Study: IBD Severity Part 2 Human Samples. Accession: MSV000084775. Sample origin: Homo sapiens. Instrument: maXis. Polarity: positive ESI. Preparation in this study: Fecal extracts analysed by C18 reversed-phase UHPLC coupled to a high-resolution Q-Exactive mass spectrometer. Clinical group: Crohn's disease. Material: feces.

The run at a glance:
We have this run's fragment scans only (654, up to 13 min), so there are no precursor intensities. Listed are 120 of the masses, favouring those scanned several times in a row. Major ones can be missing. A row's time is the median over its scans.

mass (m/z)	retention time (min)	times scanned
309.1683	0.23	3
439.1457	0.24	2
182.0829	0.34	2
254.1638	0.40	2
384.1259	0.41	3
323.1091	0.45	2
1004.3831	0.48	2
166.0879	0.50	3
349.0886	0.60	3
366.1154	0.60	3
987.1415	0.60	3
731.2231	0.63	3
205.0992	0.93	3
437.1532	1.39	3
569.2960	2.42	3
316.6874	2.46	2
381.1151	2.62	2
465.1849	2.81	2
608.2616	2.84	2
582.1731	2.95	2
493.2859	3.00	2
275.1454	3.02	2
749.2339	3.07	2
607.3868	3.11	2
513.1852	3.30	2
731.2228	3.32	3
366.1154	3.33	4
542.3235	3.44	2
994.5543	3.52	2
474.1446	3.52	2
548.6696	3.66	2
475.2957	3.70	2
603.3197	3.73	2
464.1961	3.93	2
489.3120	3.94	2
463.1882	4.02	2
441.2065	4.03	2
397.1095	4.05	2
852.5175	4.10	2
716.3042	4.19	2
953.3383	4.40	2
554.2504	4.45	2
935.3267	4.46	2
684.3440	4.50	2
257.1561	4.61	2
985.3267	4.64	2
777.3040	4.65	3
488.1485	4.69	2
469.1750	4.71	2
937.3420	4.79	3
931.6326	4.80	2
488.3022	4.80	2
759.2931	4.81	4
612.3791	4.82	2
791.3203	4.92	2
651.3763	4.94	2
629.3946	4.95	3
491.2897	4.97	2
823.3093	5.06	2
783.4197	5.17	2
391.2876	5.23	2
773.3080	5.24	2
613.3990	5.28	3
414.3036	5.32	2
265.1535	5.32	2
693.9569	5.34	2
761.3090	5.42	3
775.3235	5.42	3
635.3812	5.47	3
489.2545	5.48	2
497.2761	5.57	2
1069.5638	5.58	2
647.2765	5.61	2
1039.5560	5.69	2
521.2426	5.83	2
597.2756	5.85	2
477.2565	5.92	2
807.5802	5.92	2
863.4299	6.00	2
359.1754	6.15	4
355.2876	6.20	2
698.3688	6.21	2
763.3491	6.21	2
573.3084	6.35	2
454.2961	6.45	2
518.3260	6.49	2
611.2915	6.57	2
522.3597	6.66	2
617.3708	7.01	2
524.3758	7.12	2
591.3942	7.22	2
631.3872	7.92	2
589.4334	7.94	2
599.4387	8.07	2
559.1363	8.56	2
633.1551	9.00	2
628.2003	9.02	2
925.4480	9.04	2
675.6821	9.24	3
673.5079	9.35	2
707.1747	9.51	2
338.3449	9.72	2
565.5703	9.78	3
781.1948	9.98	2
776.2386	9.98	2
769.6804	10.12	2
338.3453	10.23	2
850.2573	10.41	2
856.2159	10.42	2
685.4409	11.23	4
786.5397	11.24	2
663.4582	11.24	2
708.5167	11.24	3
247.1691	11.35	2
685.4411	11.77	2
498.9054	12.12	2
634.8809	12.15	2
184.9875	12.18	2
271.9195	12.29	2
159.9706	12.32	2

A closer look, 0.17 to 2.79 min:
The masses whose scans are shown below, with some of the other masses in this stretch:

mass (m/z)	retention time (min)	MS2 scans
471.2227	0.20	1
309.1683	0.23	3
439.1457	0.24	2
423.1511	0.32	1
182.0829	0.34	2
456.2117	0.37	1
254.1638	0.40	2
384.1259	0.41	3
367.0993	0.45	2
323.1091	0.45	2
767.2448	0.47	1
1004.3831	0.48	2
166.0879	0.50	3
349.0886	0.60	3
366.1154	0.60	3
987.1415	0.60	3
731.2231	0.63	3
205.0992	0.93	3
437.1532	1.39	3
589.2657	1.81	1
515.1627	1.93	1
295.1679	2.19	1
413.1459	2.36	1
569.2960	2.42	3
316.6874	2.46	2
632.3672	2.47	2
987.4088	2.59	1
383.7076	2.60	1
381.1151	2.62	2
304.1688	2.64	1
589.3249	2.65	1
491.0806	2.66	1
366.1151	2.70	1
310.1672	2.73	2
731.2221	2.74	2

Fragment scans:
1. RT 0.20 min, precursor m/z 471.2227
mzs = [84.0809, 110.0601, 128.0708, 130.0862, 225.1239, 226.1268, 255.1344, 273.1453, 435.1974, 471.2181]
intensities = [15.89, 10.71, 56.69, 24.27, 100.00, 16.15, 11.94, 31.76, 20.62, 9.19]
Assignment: Composition C18H35N2O12+; not identified further.
Annotated peaks:
- 84.0809 = C5H10N+
- 110.0601 = C6H8NO+
- 128.0708 = C6H10NO2+
- 130.0862 = C6H12NO2+
- 225.1239 = C11H17N2O3+
- 255.1344 = C12H19N2O4+
- 273.1453 = C12H21N2O5+
- 435.1974 = C18H31N2O10+ (2 H2O lost)
- 471.2181 = precursor

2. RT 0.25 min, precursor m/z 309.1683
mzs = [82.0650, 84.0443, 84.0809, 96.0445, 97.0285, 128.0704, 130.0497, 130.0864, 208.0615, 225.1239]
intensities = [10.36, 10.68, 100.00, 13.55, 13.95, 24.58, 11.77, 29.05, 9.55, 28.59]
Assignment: [M+H]+ of C12H24N2O7, probably fructosyl-lysine, NC(CCCCNCC(=O)C(O)C(O)C(O)CO)C(=O)O. Likely class: Carboxylic acids and derivatives.
Annotated peaks:
- 82.0650 = C5H8N+
- 84.0443 = C4H6NO+
- 84.0809 = C5H10N+
- 96.0445 = C5H6NO+
- 97.0285 = C5H5O2+
- 128.0704 = C6H10NO2+
- 130.0497 = C5H8NO3+
- 130.0864 = C6H12NO2+
- 225.1239 = C11H17N2O3+
Chance of each structure for C12H24N2O7 [M+H]+:
- fructosyl-lysine, NC(CCCCNCC(=O)C(O)C(O)C(O)CO)C(=O)O: 76%
- something else: 24%

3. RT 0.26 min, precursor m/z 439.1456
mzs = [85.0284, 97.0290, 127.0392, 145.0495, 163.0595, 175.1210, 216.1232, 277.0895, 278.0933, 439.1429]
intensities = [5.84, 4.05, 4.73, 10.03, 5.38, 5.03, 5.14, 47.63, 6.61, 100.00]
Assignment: Ion formula probably C15H28NaO13+.
Annotated peaks:
- 85.0284 = C4H5O2+
- 97.0290 = C5H5O2+
- 127.0392 = C6H7O3+
- 145.0495 = C6H9O4+
- 163.0595 = C6H11O5+
- 277.0895 = C9H18NaO8+
- 439.1429 = precursor

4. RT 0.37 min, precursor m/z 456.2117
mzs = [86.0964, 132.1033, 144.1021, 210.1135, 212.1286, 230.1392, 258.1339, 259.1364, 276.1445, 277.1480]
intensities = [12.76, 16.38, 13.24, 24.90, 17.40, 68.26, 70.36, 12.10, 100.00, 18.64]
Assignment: Likely formula C18H33NO12 ([M+H]+, ion C18H34NO12+).
Annotated peaks:
- 86.0964 = C5H12N+
- 144.1021 = C7H14NO2+
- 210.1135 = C11H16NO3+
- 212.1286 = C11H18NO3+
- 230.1392 = C11H20NO4+
- 258.1339 = C12H20NO5+
- 276.1445 = C12H22NO6+
Chance of each structure for C18H33NO12 [M+H]+:
- CC(C)CC(NCC1(O)OCC(O)C(OC2OC(CO)C(O)C(O)C2O)C1O)C(=O)O: 23%
- CC(C)CC(NCC1(O)OC(CO)C(OC2OC(CO)C(O)C(O)C2O)C1O)C(=O)O: 13%
- something else: 64%

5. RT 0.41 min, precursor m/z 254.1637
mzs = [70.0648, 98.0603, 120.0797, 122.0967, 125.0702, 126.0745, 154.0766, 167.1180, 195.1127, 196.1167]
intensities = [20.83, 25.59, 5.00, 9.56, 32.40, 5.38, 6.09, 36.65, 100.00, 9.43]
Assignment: [M+H]+ of C11H19N5O2; a weak lead is Verpacamide A, NC(N)=NCCCC1NC(=O)C2CCCN2C1=O or something close to it. Likely class: Carboxylic acids and derivatives.
Annotated peaks:
- 70.0648 = C4H8N+
- 98.0603 = C5H8NO+
- 122.0967 = C8H12N+
- 125.0702 = C6H9N2O+
- 167.1180 = C9H15N2O+ (C2H5N3O lost)
- 195.1127 = C10H15N2O2+ (CH5N3 lost)

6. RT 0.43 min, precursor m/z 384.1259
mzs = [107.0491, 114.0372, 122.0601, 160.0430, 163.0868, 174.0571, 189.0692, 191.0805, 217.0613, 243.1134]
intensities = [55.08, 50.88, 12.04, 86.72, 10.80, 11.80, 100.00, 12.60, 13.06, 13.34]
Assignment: [M+H]+ of C16H21N3O6S; a weak lead is amoxicilloic acid, CC1(C)SC(C(NC(=O)C(N)c2ccc(O)cc2)C(=O)O)NC1C(=O)O or something close to it.
Annotated peaks:
- 107.0491 = C7H7O+
- 114.0372 = C5H8NS+
- 122.0601 = C7H8NO+
- 160.0430 = C6H10NO2S+
- 163.0868 = C9H11N2O+
- 217.0613 = C11H9N2O3+
- 243.1134 = C14H15N2O2+

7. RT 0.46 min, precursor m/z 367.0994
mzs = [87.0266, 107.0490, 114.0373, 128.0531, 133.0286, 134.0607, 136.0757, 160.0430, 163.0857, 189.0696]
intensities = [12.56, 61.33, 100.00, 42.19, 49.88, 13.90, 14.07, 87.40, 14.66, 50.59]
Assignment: Likely formula C16H18N2O6S ([M+H]+, ion C16H19N2O6S+).
Annotated peaks:
- 87.0266 = C4H7S+
- 107.0490 = C7H7O+
- 114.0373 = C5H8NS+
- 128.0531 = C6H10NS+
- 133.0286 = C8H5O2+
- 134.0607 = C8H8NO+
- 136.0757 = C8H10NO+
- 160.0430 = C6H10NO2S+

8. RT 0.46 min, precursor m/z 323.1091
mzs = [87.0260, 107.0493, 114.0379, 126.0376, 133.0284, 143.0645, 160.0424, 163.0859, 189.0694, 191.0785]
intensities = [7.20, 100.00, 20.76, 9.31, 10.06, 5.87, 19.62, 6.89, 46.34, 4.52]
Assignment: Likely formula C15H18N2O4S ([M+H]+, ion C15H19N2O4S+).
Annotated peaks:
- 87.0260 = C4H7S+
- 107.0493 = C7H7O+
- 114.0379 = C5H8NS+
- 126.0376 = C6H8NS+
- 133.0284 = C8H5O2+
- 143.0645 = C6H11N2S+
- 160.0424 = C6H10NO2S+
- 163.0859 = C9H11N2O+
- 189.0694 = C7H13N2O2S+

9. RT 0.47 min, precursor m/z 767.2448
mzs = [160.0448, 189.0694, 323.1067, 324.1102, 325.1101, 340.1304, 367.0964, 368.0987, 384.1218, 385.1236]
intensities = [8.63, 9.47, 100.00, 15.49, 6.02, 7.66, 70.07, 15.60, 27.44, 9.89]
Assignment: Comes out with scan 6, and the two masses fit one molecule, C16H21N3O6S, as [M+H]+ there and [2M+H]+ here. The ion is then C32H43N6O12S2+.
Annotated peaks:
- 340.1304 = C18H18N3O4+

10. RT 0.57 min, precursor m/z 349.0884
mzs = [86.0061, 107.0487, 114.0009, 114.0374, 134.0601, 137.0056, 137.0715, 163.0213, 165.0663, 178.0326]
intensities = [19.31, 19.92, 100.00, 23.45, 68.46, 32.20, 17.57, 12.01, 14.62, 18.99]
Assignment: Likely formula C16H16N2O5S ([M+H]+, ion C16H17N2O5S+).
Annotated peaks:
- 86.0061 = C3H4NS+
- 107.0487 = C7H7O+
- 114.0009 = C4H4NOS+
- 114.0374 = C5H8NS+
- 134.0601 = C8H8NO+
- 137.0056 = C7H5OS+
- 137.0715 = C7H9N2O+
- 163.0213 = C9H7OS+
- 165.0663 = C8H9N2O2+
- 178.0326 = C9H8NOS+

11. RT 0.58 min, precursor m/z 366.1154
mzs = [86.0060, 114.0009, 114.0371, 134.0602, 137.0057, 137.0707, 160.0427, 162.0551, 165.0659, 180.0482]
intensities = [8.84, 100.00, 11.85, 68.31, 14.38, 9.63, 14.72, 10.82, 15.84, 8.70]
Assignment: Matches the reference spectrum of Amoxicillin. Formula C16H19N3O5S, ion [M+H]+, structure CC1(C)SC2C(NC(=O)C(N)c3ccc(O)cc3)C(=O)N2C1C(=O)O. Class: Lactams.
Annotated peaks:
- 86.0060 = C3H4NS+
- 114.0009 = C4H4NOS+
- 114.0371 = C5H8NS+
- 134.0602 = C8H8NO+
- 137.0057 = C7H5OS+
- 137.0707 = C7H9N2O+
- 160.0427 = C6H10NO2S+
- 162.0551 = C9H8NO2+
- 165.0659 = C8H9N2O2+
- 180.0482 = C9H10NOS+

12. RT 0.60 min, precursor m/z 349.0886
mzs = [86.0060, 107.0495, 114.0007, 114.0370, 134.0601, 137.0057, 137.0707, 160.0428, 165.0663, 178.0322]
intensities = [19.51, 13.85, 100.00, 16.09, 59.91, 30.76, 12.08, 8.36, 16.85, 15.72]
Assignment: Likely formula C16H16N2O5S ([M+H]+, ion C16H17N2O5S+).
Annotated peaks:
- 86.0060 = C3H4NS+
- 107.0495 = C7H7O+
- 114.0007 = C4H4NOS+
- 114.0370 = C5H8NS+
- 134.0601 = C8H8NO+
- 137.0057 = C7H5OS+
- 137.0707 = C7H9N2O+
- 160.0428 = C6H10NO2S+
- 165.0663 = C8H9N2O2+
- 178.0322 = C9H8NOS+

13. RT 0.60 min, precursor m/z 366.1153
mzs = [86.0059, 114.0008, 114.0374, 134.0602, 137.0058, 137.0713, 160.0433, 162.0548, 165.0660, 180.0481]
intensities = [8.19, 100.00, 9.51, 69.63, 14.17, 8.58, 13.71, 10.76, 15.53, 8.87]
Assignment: Level 2: Amoxicillin | C16H19N3O5S | [M+H]+ | CC1(C)SC2C(NC(=O)C(N)c3ccc(O)cc3)C(=O)N2C1C(=O)O. (Organoheterocyclic compounds > Lactams).
Annotated peaks:
- 86.0059 = C3H4NS+
- 114.0008 = C4H4NOS+
- 114.0374 = C5H8NS+
- 134.0602 = C8H8NO+
- 137.0058 = C7H5OS+
- 137.0713 = C7H9N2O+
- 160.0433 = C6H10NO2S+
- 162.0548 = C9H8NO2+
- 165.0660 = C8H9N2O2+
- 180.0481 = C9H10NOS+

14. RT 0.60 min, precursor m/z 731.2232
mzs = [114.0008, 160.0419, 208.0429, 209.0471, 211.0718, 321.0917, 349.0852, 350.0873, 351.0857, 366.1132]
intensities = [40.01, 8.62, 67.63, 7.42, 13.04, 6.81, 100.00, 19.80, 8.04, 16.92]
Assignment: Comes out with scan 11, and together they fit one molecule, C16H19N3O5S, as [M+H]+ there and [2M+H]+ here. That would make the ion C32H39N6O10S2+.
Annotated peaks:
- 114.0008 = C4H4NOS+
- 160.0419 = C6H10NO2S+
- 208.0429 = C10H10NO2S+
- 211.0718 = C9H11N2O4+

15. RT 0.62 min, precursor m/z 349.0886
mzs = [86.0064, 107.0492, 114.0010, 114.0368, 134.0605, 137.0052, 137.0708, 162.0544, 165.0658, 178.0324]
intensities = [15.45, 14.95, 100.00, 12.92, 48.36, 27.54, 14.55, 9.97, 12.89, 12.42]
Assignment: Likely formula C16H16N2O5S ([M+H]+, ion C16H17N2O5S+).
Annotated peaks:
- 86.0064 = C3H4NS+
- 107.0492 = C7H7O+
- 114.0010 = C4H4NOS+
- 114.0368 = C5H8NS+
- 134.0605 = C8H8NO+
- 137.0052 = C7H5OS+
- 137.0708 = C7H9N2O+
- 162.0544 = C9H8NO2+
- 165.0658 = C8H9N2O2+
- 178.0324 = C9H8NOS+

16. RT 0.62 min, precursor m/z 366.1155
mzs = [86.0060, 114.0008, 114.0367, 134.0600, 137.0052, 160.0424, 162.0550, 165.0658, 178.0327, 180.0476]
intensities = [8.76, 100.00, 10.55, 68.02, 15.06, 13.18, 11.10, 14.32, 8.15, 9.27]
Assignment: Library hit: Amoxicillin; C16H19N3O5S; [M+H]+; CC1(C)SC2C(NC(=O)C(N)c3ccc(O)cc3)C(=O)N2C1C(=O)O. Belongs to Organoheterocyclic compounds > Lactams.
Annotated peaks:
- 86.0060 = C3H4NS+
- 114.0008 = C4H4NOS+
- 114.0367 = C5H8NS+
- 134.0600 = C8H8NO+
- 137.0052 = C7H5OS+
- 160.0424 = C6H10NO2S+
- 162.0550 = C9H8NO2+
- 165.0658 = C8H9N2O2+
- 178.0327 = C9H8NOS+
- 180.0476 = C9H10NOS+

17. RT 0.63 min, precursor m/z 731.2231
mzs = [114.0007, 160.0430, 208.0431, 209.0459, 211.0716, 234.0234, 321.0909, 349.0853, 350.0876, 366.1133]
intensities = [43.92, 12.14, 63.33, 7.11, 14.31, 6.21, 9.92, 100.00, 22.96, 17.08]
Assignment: Elutes with scan 11, and the two masses fit one molecule, C16H19N3O5S, as [M+H]+ there and [2M+H]+ here. So this ion is probably C32H39N6O10S2+.
Annotated peaks:
- 114.0007 = C4H4NOS+
- 160.0430 = C6H10NO2S+
- 208.0431 = C10H10NO2S+
- 211.0716 = C9H11N2O4+

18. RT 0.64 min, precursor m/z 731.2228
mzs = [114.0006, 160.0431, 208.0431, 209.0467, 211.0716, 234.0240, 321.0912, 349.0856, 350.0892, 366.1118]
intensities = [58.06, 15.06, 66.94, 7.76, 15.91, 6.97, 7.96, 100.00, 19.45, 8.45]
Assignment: Elutes with scan 11, and together they fit one molecule, C16H19N3O5S, as [M+H]+ there and [2M+H]+ here. So this ion is probably C32H39N6O10S2+.
Annotated peaks:
- 114.0006 = C4H4NOS+
- 160.0431 = C6H10NO2S+
- 208.0431 = C10H10NO2S+
- 211.0716 = C9H11N2O4+
- 234.0240 = C7H8NO8+

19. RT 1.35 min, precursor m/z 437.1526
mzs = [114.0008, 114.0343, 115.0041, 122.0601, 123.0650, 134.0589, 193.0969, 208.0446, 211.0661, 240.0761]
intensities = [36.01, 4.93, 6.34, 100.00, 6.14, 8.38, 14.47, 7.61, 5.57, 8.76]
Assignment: Likely formula C19H24N4O6S ([M+H]+, ion C19H25N4O6S+). Likely class: Peptidomimetics.
Annotated peaks:
- 114.0008 = C4H4NOS+
- 122.0601 = C7H8NO+
- 193.0969 = C10H13N2O2+
- 240.0761 = C13H10N3O2+
Chance of each structure for C19H24N4O6S [M+H]+:
- CC(N)C(=O)NC(C(=O)NC1C(=O)N2C1SC(C)(C)C2C(=O)O)c1ccc(O)cc1 (in silico): 21%
- something else: 79%

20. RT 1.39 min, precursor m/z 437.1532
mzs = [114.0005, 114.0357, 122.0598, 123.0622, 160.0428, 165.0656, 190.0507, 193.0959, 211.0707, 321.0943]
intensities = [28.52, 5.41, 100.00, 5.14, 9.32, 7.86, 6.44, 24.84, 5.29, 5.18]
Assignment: Likely formula C19H24N4O6S ([M+H]+, ion C19H25N4O6S+). Likely class: Peptidomimetics.
Annotated peaks:
- 114.0005 = C4H4NOS+
- 122.0598 = C7H8NO+
- 160.0428 = C6H10NO2S+
- 165.0656 = C8H9N2O2+
- 190.0507 = C10H8NO3+
- 211.0707 = C9H11N2O4+
Chance of each structure for C19H24N4O6S [M+H]+:
- CC(N)C(=O)NC(C(=O)NC1C(=O)N2C1SC(C)(C)C2C(=O)O)c1ccc(O)cc1 (in silico): 21%
- something else: 79%

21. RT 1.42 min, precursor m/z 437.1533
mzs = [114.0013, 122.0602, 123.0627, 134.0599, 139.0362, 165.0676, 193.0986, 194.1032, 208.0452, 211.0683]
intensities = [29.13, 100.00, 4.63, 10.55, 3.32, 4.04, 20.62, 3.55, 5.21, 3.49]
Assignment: Likely formula C19H24N4O6S ([M+H]+, ion C19H25N4O6S+). Likely class: Peptidomimetics.
Annotated peaks:
- 114.0013 = C4H4NOS+
- 122.0602 = C7H8NO+
- 134.0599 = C8H8NO+
Chance of each structure for C19H24N4O6S [M+H]+:
- CC(N)C(=O)NC(C(=O)NC1C(=O)N2C1SC(C)(C)C2C(=O)O)c1ccc(O)cc1 (in silico): 21%
- something else: 79%

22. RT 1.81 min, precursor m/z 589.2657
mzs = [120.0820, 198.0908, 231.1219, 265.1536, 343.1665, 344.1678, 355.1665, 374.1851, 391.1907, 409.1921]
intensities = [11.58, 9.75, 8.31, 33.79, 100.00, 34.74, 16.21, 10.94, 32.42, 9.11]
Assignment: Level 4: C26H31F3N10O3 | [M+H]+.
Annotated peaks:
- 120.0820 = C5H11FNO+

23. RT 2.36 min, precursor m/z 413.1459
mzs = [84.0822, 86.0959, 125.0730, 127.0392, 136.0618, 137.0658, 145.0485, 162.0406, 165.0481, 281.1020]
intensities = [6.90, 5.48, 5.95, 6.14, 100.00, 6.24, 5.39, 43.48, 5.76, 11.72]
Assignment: [M+H]+ of C15H20N6O8, probably N6-Threonylcarbamoyladenosine, CC(O)C(NC(=O)Nc1ncnc2c1ncn2C1OC(CO)C(O)C1O)C(=O)O. Likely class: Purine nucleosides.
Annotated peaks:
- 86.0959 = C5H12N+
- 127.0392 = C6H7O3+
- 136.0618 = C5H6N5+ protonated adenine
Chance of each structure for C15H20N6O8 [M+H]+:
- N6-Threonylcarbamoyladenosine, CC(O)C(NC(=O)Nc1ncnc2c1ncn2C1OC(CO)C(O)C1O)C(=O)O: 72%
- something else: 28%

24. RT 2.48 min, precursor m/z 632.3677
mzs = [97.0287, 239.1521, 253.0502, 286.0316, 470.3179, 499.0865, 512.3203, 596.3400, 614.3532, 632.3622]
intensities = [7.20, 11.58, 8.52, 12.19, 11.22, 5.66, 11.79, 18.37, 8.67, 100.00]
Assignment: Losses from the precursor: H2O to 614.3532, 2 H2O to 596.3400. Small ions: 97.0287 C5H5O2+.

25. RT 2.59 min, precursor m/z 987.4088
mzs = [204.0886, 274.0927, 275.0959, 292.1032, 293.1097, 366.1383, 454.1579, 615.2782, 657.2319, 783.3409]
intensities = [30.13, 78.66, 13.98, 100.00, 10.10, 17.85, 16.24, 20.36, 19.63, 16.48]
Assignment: No confident match or formula.

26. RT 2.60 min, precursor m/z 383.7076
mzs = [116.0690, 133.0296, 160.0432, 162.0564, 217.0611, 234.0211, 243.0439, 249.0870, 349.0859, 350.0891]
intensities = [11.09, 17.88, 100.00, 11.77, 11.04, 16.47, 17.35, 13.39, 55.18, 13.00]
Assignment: No confident match or formula.

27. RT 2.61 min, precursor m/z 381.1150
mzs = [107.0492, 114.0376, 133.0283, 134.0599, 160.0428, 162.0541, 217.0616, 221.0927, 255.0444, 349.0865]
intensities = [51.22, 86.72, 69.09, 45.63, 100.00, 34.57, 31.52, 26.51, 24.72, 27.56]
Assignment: Likely formula C17H20N2O6S ([M+H]+, ion C17H21N2O6S+). Likely class: Peptidomimetics.
Annotated peaks:
- 107.0492 = C7H7O+
- 114.0376 = C5H8NS+
- 133.0283 = C8H5O2+
- 134.0599 = C8H8NO+
- 160.0428 = C6H10NO2S+
- 162.0541 = C9H8NO2+
- 217.0616 = C11H9N2O3+
- 221.0927 = C11H13N2O3+
- 255.0444 = C10H11N2O4S+
- 349.0865 = C16H17N2O5S+ (CH4O lost)
Chance of each structure for C17H20N2O6S [M+H]+:
- COC1(NC(=O)COc2ccccc2)C(=O)N2C(C(=O)O)C(C)(C)SC21: 13%
- something else: 87%

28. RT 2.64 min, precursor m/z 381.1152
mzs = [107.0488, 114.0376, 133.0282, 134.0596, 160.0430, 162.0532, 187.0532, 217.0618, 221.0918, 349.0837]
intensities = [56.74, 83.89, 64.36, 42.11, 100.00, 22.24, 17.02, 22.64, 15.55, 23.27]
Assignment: Likely formula C17H20N2O6S ([M+H]+, ion C17H21N2O6S+). Likely class: Peptidomimetics.
Annotated peaks:
- 107.0488 = C7H7O+
- 114.0376 = C5H8NS+
- 133.0282 = C8H5O2+
- 134.0596 = C8H8NO+
- 160.0430 = C6H10NO2S+
- 187.0532 = C7H11N2O2S+
- 217.0618 = C11H9N2O3+
- 221.0918 = C11H13N2O3+
Chance of each structure for C17H20N2O6S [M+H]+:
- methicillin, COc1cccc(OC)c1C(=O)NC1C(=O)N2C1SC(C)(C)C2C(=O)O: 6%
- COC(C(=O)NC1C(=O)N2C1SC(C)(C)C2C(=O)O)c1ccc(O)cc1 (in silico): 4%
- CC1(C)SC2C(NC(=O)C(C(=O)O)c3ccccc3)C(O)N2C1C(=O)O: 4%
- something else: 86%

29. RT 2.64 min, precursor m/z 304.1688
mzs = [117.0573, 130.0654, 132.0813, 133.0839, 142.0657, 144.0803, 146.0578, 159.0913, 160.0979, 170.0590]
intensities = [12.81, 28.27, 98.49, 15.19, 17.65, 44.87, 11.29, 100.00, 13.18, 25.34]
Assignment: [M+H]+ of C16H21N3O3; a weak lead is tryptophylvaline, CC(C)C(NC(=O)C(N)Cc1c[nH]c2ccccc12)C(=O)O or something close to it. Likely class: Carboxylic acids and derivatives.
Annotated peaks:
- 117.0573 = C8H7N+•
- 130.0654 = C9H8N+
- 132.0813 = C9H10N+
- 142.0657 = C10H8N+
- 144.0803 = C10H10N+
- 159.0913 = C10H11N2+
- 160.0979 = C7H14NO3+

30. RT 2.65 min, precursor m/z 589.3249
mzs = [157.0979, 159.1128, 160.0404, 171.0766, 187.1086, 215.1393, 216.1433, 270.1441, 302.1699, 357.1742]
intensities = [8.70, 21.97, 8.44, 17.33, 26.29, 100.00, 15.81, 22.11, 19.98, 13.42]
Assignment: Small ions: 171.0766 C7H11N2O3+, 159.1128 C7H15N2O2+.

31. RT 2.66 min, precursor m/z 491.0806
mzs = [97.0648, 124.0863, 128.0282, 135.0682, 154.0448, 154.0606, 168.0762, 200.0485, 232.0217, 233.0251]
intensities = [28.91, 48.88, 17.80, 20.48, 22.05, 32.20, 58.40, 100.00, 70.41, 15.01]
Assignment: Small ions: 154.0606 C6H8N3O2+, 97.0648 C6H9O+.

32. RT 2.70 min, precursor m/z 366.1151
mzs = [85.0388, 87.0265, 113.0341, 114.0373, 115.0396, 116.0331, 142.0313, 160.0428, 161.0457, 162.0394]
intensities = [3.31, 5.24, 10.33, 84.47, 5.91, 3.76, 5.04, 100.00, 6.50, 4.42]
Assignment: Composition C16H20N3O5S+; not identified further. Likely class: Peptidomimetics.
Annotated peaks:
- 87.0265 = C4H7S+
- 113.0341 = C4H5N2O2+
- 114.0373 = C5H8NS+
- 142.0313 = C6H8NOS+
- 160.0428 = C6H10NO2S+
- 162.0394 = C5H8NO5+

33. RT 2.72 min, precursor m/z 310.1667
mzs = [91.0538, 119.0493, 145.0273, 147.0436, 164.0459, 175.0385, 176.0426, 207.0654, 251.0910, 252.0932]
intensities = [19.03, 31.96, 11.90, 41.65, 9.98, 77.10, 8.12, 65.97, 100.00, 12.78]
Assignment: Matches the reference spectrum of Sinapine. Formula C16H24NO5, ion [M]+, structure COc1cc(C=CC(=O)OCC[N+](C)(C)C)cc(OC)c1O. (Phenylpropanoids and polyketides > Cinnamic acids and derivatives).
Annotated peaks:
- 119.0493 = C8H7O+
- 147.0436 = C9H7O2+ coumaroyl acylium
- 207.0654 = C11H11O4+
- 251.0910 = C13H15O5+ (C3H9N lost)

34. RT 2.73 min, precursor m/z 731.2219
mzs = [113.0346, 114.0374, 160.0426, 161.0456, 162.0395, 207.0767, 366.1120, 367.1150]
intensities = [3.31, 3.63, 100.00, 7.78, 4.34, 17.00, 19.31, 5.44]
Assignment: Composition C32H39N6O10S2+; not identified further. Likely class: Peptidomimetics.
Annotated peaks:
- 160.0426 = C6H10NO2S+
- 162.0395 = C5H8NO5+
- 207.0767 = C10H11N2O3+

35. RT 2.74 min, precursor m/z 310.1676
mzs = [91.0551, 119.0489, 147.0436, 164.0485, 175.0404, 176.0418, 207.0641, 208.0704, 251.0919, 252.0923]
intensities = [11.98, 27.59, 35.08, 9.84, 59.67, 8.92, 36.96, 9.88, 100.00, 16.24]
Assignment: Ion formula probably C16H24NO5+. The call may need more than this one scan.
Annotated peaks:
- 91.0551 = C7H7+
- 119.0489 = C8H7O+
- 147.0436 = C9H7O2+
- 251.0919 = C13H15O5+ (C3H9N lost)
Chance of each structure for C16H24NO5 [M]+:
- Sinapine, COc1cc(C=CC(=O)OCC[N+](C)(C)C)cc(OC)c1O: 54%
- COc1cc(C=CC(=O)OCC[N+](C)(C)C)c(OC)cc1O: 3%
- something else: 43%

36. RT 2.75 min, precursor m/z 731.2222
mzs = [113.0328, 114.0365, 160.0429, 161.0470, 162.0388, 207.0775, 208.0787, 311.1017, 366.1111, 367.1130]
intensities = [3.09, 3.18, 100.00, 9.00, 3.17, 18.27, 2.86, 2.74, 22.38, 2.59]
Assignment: Composition C32H39N6O10S2+; not identified further. Likely class: Peptidomimetics.
Annotated peaks:
- 160.0429 = C6H10NO2S+
- 207.0775 = C10H11N2O3+

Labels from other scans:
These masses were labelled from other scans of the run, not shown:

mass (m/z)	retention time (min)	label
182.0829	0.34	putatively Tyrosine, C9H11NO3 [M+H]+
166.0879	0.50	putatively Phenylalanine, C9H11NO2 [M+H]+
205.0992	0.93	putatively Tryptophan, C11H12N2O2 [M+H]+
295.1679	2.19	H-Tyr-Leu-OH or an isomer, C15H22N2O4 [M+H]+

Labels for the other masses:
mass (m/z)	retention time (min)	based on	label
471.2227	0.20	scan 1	C18H35N2O12+
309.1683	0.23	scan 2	likely fructosyl-lysine, C12H24N2O7 [M+H]+
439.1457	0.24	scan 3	tentatively C15H28NaO13+
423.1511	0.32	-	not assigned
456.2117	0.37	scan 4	probably C18H33NO12 [M+H]+
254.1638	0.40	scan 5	tentatively Verpacamide A or an isomer, C11H19N5O2 [M+H]+
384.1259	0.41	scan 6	tentatively amoxicilloic acid or an isomer, C16H21N3O6S [M+H]+
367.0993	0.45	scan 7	probably C16H18N2O6S [M+H]+
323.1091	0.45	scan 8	probably C15H18N2O4S [M+H]+
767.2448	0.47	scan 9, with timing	probably [2M+H]+ of the molecule that gives 384.1259 (tentatively amoxicilloic acid or an isomer)
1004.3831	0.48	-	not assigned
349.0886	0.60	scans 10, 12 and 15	probably C16H16N2O5S [M+H]+
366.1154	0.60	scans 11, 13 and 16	putatively Amoxicillin, C16H19N3O5S [M+H]+
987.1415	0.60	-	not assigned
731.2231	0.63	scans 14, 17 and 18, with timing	probably [2M+H]+ of the molecule that gives 366.1154 (putatively Amoxicillin)
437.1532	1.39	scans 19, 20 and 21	probably C19H24N4O6S [M+H]+
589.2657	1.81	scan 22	probably C26H31F3N10O3 [M+H]+
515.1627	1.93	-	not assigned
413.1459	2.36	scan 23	likely N6-Threonylcarbamoyladenosine, C15H20N6O8 [M+H]+
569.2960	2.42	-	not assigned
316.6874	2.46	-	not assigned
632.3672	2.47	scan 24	not assigned
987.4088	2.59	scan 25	not assigned
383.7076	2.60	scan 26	not assigned
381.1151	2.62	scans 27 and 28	probably C17H20N2O6S [M+H]+
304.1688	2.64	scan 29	tentatively tryptophylvaline or an isomer, C16H21N3O3 [M+H]+
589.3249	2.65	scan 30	not assigned
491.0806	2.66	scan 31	not assigned
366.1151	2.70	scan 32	C16H20N3O5S+
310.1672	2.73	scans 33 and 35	putatively Sinapine, C16H24NO5 [M]+
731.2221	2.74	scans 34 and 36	C32H39N6O10S2+

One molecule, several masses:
- At 0.41 min, 2 masses probably come from one molecule, tentatively amoxicilloic acid or an isomer (C16H21N3O6S): 384.1259 [M+H]+ and 767.2448 [2M+H]+.
- At 0.60 min, 2 masses probably come from one molecule, putatively Amoxicillin (C16H19N3O5S): 366.1154 [M+H]+ and 731.2231 [2M+H]+.